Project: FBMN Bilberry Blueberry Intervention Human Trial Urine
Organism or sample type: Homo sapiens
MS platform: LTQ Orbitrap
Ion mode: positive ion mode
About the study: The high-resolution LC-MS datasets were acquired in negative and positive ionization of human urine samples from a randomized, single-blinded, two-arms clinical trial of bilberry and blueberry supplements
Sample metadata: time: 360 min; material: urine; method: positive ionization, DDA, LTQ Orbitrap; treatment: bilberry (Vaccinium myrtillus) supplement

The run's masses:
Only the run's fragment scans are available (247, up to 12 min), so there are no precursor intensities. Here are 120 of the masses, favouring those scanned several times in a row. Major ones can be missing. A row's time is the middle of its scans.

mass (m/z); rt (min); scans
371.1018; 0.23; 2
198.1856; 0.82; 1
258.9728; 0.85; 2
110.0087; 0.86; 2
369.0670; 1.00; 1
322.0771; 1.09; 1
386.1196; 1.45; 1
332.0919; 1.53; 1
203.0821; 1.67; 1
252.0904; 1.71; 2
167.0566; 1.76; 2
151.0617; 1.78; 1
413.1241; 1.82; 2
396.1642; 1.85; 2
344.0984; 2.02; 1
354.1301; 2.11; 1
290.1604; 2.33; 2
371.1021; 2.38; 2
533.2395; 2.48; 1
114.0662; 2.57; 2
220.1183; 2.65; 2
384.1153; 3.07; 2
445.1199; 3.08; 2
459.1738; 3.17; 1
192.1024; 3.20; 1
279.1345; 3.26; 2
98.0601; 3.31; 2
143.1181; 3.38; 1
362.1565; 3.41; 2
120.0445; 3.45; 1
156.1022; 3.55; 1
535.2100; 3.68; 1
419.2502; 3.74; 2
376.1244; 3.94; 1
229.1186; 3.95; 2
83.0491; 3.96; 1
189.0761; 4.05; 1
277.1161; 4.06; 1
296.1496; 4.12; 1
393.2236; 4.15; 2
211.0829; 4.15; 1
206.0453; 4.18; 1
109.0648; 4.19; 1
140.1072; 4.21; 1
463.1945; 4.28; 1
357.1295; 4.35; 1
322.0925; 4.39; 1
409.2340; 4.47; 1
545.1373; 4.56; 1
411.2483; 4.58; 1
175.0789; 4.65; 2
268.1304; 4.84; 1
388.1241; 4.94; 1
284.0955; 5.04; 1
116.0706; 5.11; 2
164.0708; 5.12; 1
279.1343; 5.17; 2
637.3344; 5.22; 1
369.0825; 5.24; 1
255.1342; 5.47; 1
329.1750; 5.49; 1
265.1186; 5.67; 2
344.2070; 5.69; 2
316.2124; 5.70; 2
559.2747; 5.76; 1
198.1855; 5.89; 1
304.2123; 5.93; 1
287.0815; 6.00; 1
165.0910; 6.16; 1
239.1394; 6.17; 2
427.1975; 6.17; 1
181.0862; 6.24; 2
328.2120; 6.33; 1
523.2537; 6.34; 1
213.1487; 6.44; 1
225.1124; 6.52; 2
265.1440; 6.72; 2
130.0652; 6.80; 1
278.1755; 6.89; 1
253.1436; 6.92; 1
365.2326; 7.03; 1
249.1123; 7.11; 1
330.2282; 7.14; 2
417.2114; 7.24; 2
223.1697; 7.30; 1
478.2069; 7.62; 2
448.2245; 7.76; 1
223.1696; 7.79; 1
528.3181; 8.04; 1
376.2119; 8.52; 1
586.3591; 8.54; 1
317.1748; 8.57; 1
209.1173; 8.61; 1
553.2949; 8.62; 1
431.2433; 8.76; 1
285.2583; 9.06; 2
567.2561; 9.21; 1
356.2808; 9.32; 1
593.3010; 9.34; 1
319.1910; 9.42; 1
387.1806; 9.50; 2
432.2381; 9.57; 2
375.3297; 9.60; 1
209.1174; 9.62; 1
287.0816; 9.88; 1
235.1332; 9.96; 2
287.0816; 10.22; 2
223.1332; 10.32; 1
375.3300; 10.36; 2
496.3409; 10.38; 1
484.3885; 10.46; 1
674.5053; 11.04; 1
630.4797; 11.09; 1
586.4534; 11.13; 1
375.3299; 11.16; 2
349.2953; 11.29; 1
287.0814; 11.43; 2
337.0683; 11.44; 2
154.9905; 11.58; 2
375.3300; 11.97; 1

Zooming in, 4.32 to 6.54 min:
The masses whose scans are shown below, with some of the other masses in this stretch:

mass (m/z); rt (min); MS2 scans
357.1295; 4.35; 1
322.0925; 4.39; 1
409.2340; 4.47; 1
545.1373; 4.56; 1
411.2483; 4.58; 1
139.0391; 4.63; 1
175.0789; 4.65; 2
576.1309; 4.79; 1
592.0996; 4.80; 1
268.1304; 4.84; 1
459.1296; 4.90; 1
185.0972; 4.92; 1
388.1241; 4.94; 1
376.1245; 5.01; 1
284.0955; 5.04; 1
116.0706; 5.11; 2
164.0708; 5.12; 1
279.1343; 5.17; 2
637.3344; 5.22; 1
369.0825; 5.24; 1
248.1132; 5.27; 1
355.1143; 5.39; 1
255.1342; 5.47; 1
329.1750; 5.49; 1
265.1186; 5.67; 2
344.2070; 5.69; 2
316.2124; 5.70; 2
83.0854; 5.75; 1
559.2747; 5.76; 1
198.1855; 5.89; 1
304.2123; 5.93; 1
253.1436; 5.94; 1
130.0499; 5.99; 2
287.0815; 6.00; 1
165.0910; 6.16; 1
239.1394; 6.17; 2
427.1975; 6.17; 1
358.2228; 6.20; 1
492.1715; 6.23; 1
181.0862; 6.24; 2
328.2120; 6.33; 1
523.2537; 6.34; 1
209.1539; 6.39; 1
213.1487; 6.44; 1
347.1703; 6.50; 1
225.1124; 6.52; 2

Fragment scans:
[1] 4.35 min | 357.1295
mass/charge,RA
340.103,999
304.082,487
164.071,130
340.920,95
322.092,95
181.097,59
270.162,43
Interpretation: Best ion formula, uncertain: C15H21N2O8+. A better scan would help confirm this. (p = 0.73).
Peak formulas, by exact mass:
- 164.071 C9H10NO2+
- 181.097 C9H13N2O2+
- 304.082 C15H14NO6+
- 322.092 C15H16NO7+
- 340.103 C15H18NO8+

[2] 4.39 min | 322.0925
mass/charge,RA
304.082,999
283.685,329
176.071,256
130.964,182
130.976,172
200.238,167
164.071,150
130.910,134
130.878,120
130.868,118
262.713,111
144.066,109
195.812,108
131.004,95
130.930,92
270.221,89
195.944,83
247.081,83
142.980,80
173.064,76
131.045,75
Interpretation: Precursor loses H2O to 304.082.

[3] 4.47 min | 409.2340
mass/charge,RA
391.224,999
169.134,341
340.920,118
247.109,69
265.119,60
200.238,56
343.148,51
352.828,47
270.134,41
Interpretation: Best ion formula, uncertain: C21H33N2O6+. A better scan would help confirm this.

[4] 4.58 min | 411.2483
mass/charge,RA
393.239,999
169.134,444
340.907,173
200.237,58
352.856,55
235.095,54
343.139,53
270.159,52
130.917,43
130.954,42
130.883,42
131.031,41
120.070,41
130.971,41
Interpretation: Best ion formula, uncertain: C21H35N2O6+. (p = 0.90).
Peak formulas, by exact mass:
- 169.134 C9H17N2O+
- 393.239 C21H33N2O5+

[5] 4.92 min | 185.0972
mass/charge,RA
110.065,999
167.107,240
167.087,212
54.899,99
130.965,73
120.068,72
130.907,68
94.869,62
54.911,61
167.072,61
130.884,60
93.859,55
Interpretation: Precursor loses H2O to 167.087, C2H5NO2 to 110.065.

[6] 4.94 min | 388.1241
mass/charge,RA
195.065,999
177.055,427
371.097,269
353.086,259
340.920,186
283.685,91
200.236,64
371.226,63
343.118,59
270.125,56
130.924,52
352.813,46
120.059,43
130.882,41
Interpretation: Best ion formula, uncertain: C16H22NO10+. (p = 0.60).
Peak formulas, by exact mass:
- 177.055 C10H9O3+
- 195.065 C10H11O4+
- 353.086 C16H17O9+
- 371.097 C16H19O10+

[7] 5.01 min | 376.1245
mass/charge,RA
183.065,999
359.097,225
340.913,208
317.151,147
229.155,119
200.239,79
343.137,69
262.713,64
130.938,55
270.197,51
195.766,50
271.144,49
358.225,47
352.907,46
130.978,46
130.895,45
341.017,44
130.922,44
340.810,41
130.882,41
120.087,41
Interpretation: Precursor loses NH3 to 359.097. Ranked ion formulas (unconfirmed): C15H22NO10+, score 0.09.

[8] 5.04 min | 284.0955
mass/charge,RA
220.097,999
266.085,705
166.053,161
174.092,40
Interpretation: Ion C13H18NO4S+, likely [M+H]+ of C13H17NO4S; structure open. A better scan would help confirm this. (p = 0.72).
Peak formulas, by exact mass:
- 166.053 C5H12NO3S+
- 174.092 C11H12NO+
- 220.097 C12H14NO3+

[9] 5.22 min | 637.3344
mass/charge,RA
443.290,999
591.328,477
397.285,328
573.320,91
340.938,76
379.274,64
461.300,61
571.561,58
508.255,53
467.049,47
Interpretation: Precursor loses CH2O2 to 591.328. Ranked ion formulas (unconfirmed): C32H49N2O11+, score 0.20.

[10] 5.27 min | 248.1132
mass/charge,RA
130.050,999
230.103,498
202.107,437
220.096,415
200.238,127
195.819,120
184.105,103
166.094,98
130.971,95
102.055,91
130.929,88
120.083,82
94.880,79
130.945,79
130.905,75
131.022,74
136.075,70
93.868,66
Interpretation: Best ion formula, uncertain: C10H18NO6+. (p = 0.62). Likely class: Carboxylic acids and derivatives.
Possible structures for C10H17NO6 [M+H]+ (probability):
- 2-[(2-methylpropan-2-yl)oxycarbonylamino]pentanedioic acid, CC(C)(C)OC(=O)NC(CCC(=O)O)C(=O)O: 26%
- other: 74%
Peak formulas, by exact mass:
- 102.055 C4H8NO2+
- 130.050 C5H8NO3+
- 136.075 C8H10NO+
- 202.107 C9H16NO4+
- 230.103 C10H16NO5+

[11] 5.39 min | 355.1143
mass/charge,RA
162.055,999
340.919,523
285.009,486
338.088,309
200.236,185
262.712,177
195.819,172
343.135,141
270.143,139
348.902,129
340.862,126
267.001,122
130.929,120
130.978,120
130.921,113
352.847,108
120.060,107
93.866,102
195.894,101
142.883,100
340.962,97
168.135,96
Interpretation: Best ion formula, uncertain: C15H19N2O8+. A better scan would help confirm this. Much of the strong signal is not assigned to this ion.

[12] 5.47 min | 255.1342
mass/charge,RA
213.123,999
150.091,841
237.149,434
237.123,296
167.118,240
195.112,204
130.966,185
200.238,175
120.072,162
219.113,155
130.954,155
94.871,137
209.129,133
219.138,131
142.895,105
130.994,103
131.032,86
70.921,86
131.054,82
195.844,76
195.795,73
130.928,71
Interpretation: Best ion formula, uncertain: C12H19N2O4+. This ion alone may not settle the call. (p = 0.84).
Peak formulas, by exact mass:
- 150.091 C9H12NO+
- 167.118 C9H15N2O+
- 195.112 C10H15N2O2+
- 209.129 C11H17N2O2+
- 213.123 C10H17N2O3+
- 219.113 C12H15N2O2+
- 237.123 C12H17N2O3+

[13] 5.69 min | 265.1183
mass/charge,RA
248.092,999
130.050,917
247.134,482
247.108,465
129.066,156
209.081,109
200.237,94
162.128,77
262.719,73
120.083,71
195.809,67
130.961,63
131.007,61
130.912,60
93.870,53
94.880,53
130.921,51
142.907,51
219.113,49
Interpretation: Ion C13H17N2O4+, likely [M+H]+ of C13H16N2O4; structure open. A better scan would help confirm this. (p = 0.79).
Possible structures for C13H16N2O4 [M+H]+ (probability):
- Phenylacetylglutamine, NC(=O)CCC(NC(=O)Cc1ccccc1)C(=O)O: 13%
- other: 87%
Peak formulas, by exact mass:
- 129.066 C5H9N2O2+
- 130.050 C5H8NO3+
- 162.128 C11H16N+
- 209.081 C11H13O4+
- 219.113 C12H15N2O2+
- 248.092 C13H14NO4+

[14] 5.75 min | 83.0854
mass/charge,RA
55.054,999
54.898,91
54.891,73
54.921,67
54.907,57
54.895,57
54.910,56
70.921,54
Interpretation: Ion formula C6H11+; adduct and structure open. A better scan would help confirm this. (p = 0.91).
Peak formulas, by exact mass:
- 55.054 C4H7+

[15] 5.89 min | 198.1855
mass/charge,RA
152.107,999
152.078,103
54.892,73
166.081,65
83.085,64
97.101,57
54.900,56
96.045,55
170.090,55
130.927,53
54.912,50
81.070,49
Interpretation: Not annotated.

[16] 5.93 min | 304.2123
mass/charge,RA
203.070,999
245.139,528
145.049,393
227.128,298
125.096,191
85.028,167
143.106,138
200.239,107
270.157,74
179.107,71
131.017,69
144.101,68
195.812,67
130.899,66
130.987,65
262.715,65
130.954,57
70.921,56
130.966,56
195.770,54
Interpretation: Best ion formula, uncertain: C15H30NO5+. A better scan would help confirm this. (p = 0.88).
Peak formulas, by exact mass:
- 85.028 C4H5O2+
- 125.096 C8H13O+
- 143.106 C8H15O2+
- 144.101 C7H14NO2+
- 145.049 C6H9O4+
- 227.128 C12H19O4+
- 245.139 C12H21O5+

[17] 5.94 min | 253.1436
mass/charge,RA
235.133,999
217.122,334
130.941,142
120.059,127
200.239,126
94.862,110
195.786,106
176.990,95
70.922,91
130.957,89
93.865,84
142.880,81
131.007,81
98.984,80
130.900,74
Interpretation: Ion C14H21O4+, likely [M+H]+ of C14H20O4; structure open. A better scan would help confirm this. (p = 0.81).
Peak formulas, by exact mass:
- 217.122 C14H17O2+
- 235.133 C14H19O3+

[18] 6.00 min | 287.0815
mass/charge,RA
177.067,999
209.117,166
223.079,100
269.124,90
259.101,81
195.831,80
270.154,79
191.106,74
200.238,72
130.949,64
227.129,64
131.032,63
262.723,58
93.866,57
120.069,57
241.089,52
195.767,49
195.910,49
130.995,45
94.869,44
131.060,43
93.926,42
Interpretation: Best ion formula, uncertain: C9H21O6P2+. A better scan would help confirm this. (p = 0.56).
Possible structures for C9H20O6P2 [M+H]+ (probability):
- CCC1(COP(C)(=O)OC)COP(C)(=O)OC1: 21%
- other: 79%
Peak formulas, by exact mass:
- 177.067 C7H14O3P+

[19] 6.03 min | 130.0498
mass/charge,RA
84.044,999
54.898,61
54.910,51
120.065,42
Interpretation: Ion formula C5H8NO3+; adduct and structure open. (p = 1.00).
Peak formulas, by exact mass:
- 84.044 C4H6NO+

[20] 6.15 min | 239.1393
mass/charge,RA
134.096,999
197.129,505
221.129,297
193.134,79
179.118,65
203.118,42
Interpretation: Ion C12H19N2O3+, likely [M+H]+ of C12H18N2O3; structure open. (p = 0.93). Likely class: Carboxylic acids and derivatives.
Possible structures for C12H18N2O3 [M+H]+ (probability):
- CC(=O)NC(CCCCn1cccc1)C(=O)O (in silico): 18%
- other: 82%
Peak formulas, by exact mass:
- 134.096 C9H12N+
- 179.118 C10H15N2O+
- 193.134 C11H17N2O+
- 197.129 C10H17N2O2+
- 203.118 C12H15N2O+
- 221.129 C12H17N2O2+

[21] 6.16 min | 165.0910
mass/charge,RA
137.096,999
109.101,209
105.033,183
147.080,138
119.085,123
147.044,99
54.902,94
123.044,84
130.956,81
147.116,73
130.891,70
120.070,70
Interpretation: Ion formula C10H13O2+; adduct and structure open. (p = 1.00).
Peak formulas, by exact mass:
- 105.033 C7H5O+
- 109.101 C8H13+
- 119.085 C9H11+
- 123.044 C7H7O2+
- 137.096 C9H13O+
- 147.080 C10H11O+

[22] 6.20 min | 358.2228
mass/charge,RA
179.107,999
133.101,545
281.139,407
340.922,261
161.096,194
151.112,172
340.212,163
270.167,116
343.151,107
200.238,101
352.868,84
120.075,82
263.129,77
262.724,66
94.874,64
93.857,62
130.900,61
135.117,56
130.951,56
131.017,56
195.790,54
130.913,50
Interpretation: Ion C18H32NO6+, likely [M+NH4]+ of C18H28O6; structure open. (p = 0.71).
Peak formulas, by exact mass:
- 133.101 C10H13+
- 135.117 C10H15+
- 151.112 C10H15O+
- 161.096 C11H13O+
- 179.107 C11H15O2+
- 340.212 C18H30NO5+

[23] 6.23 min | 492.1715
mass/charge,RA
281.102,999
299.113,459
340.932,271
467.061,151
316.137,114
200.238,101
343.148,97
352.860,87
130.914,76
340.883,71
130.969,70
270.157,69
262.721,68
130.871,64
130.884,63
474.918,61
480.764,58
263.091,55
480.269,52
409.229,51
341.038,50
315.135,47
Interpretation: Ranked ion formulas (unconfirmed): C20H30NO13+, score 0.17.

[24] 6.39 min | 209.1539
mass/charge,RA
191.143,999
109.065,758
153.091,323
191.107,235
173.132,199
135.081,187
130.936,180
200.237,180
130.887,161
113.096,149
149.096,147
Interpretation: Best ion formula, uncertain: C13H21O2+. (p = 0.89).
Peak formulas, by exact mass:
- 109.065 C7H9O+
- 113.096 C7H13O+
- 135.081 C9H11O+
- 149.096 C10H13O+
- 153.091 C9H13O2+
- 173.132 C13H17+
- 191.143 C13H19O+

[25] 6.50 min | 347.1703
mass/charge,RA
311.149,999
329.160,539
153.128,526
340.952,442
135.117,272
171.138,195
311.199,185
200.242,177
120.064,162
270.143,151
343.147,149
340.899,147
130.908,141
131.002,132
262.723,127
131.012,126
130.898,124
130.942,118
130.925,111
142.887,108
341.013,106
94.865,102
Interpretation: Best ion formula, uncertain: C16H27O8+. A better scan would help confirm this. (p = 0.75).
Peak formulas, by exact mass:
- 135.117 C10H15+
- 153.128 C10H17O+
- 171.138 C10H19O2+
- 311.149 C16H23O6+
- 329.160 C16H25O7+

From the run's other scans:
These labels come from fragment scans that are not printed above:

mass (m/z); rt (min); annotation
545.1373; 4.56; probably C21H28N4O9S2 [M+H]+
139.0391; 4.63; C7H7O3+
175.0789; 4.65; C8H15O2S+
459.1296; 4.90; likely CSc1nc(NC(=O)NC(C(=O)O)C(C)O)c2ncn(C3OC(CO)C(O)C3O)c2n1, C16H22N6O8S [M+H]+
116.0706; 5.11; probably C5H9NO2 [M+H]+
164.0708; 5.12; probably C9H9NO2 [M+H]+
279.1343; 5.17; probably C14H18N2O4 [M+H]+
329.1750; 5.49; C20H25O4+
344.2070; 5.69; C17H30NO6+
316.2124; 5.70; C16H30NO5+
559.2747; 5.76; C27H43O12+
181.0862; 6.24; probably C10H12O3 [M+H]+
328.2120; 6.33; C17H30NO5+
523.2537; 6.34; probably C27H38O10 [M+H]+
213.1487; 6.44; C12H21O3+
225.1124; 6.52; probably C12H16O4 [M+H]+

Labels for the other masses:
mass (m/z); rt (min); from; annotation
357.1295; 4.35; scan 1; tentatively C15H21N2O8+
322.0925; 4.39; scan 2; not assigned
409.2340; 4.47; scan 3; tentatively C21H33N2O6+
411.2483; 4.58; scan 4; tentatively C21H35N2O6+
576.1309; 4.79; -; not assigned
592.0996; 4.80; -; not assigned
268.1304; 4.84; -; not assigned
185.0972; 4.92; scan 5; not assigned
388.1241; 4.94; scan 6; tentatively C16H22NO10+
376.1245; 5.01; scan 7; not assigned
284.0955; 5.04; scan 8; probably C13H17NO4S [M+H]+
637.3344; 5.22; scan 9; not assigned
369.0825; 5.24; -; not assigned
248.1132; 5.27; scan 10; tentatively C10H18NO6+
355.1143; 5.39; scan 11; tentatively C15H19N2O8+ (the spectrum may be mixed)
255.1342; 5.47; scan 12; tentatively C12H19N2O4+
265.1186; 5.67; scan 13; probably C13H16N2O4 [M+H]+
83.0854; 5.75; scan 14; probably C6H11+
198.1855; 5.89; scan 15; not assigned
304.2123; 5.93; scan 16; tentatively C15H30NO5+
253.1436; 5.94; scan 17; probably C14H20O4 [M+H]+
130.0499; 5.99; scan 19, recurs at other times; C5H8NO3+ (perhaps background, or a peak's tail)
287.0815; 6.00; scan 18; tentatively C9H21O6P2+
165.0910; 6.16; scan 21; C10H13O2+
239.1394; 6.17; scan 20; probably C12H18N2O3 [M+H]+
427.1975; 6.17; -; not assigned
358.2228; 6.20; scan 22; probably C18H28O6 [M+NH4]+
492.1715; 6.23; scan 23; not assigned
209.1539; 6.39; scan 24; tentatively C13H21O2+
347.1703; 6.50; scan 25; tentatively C16H27O8+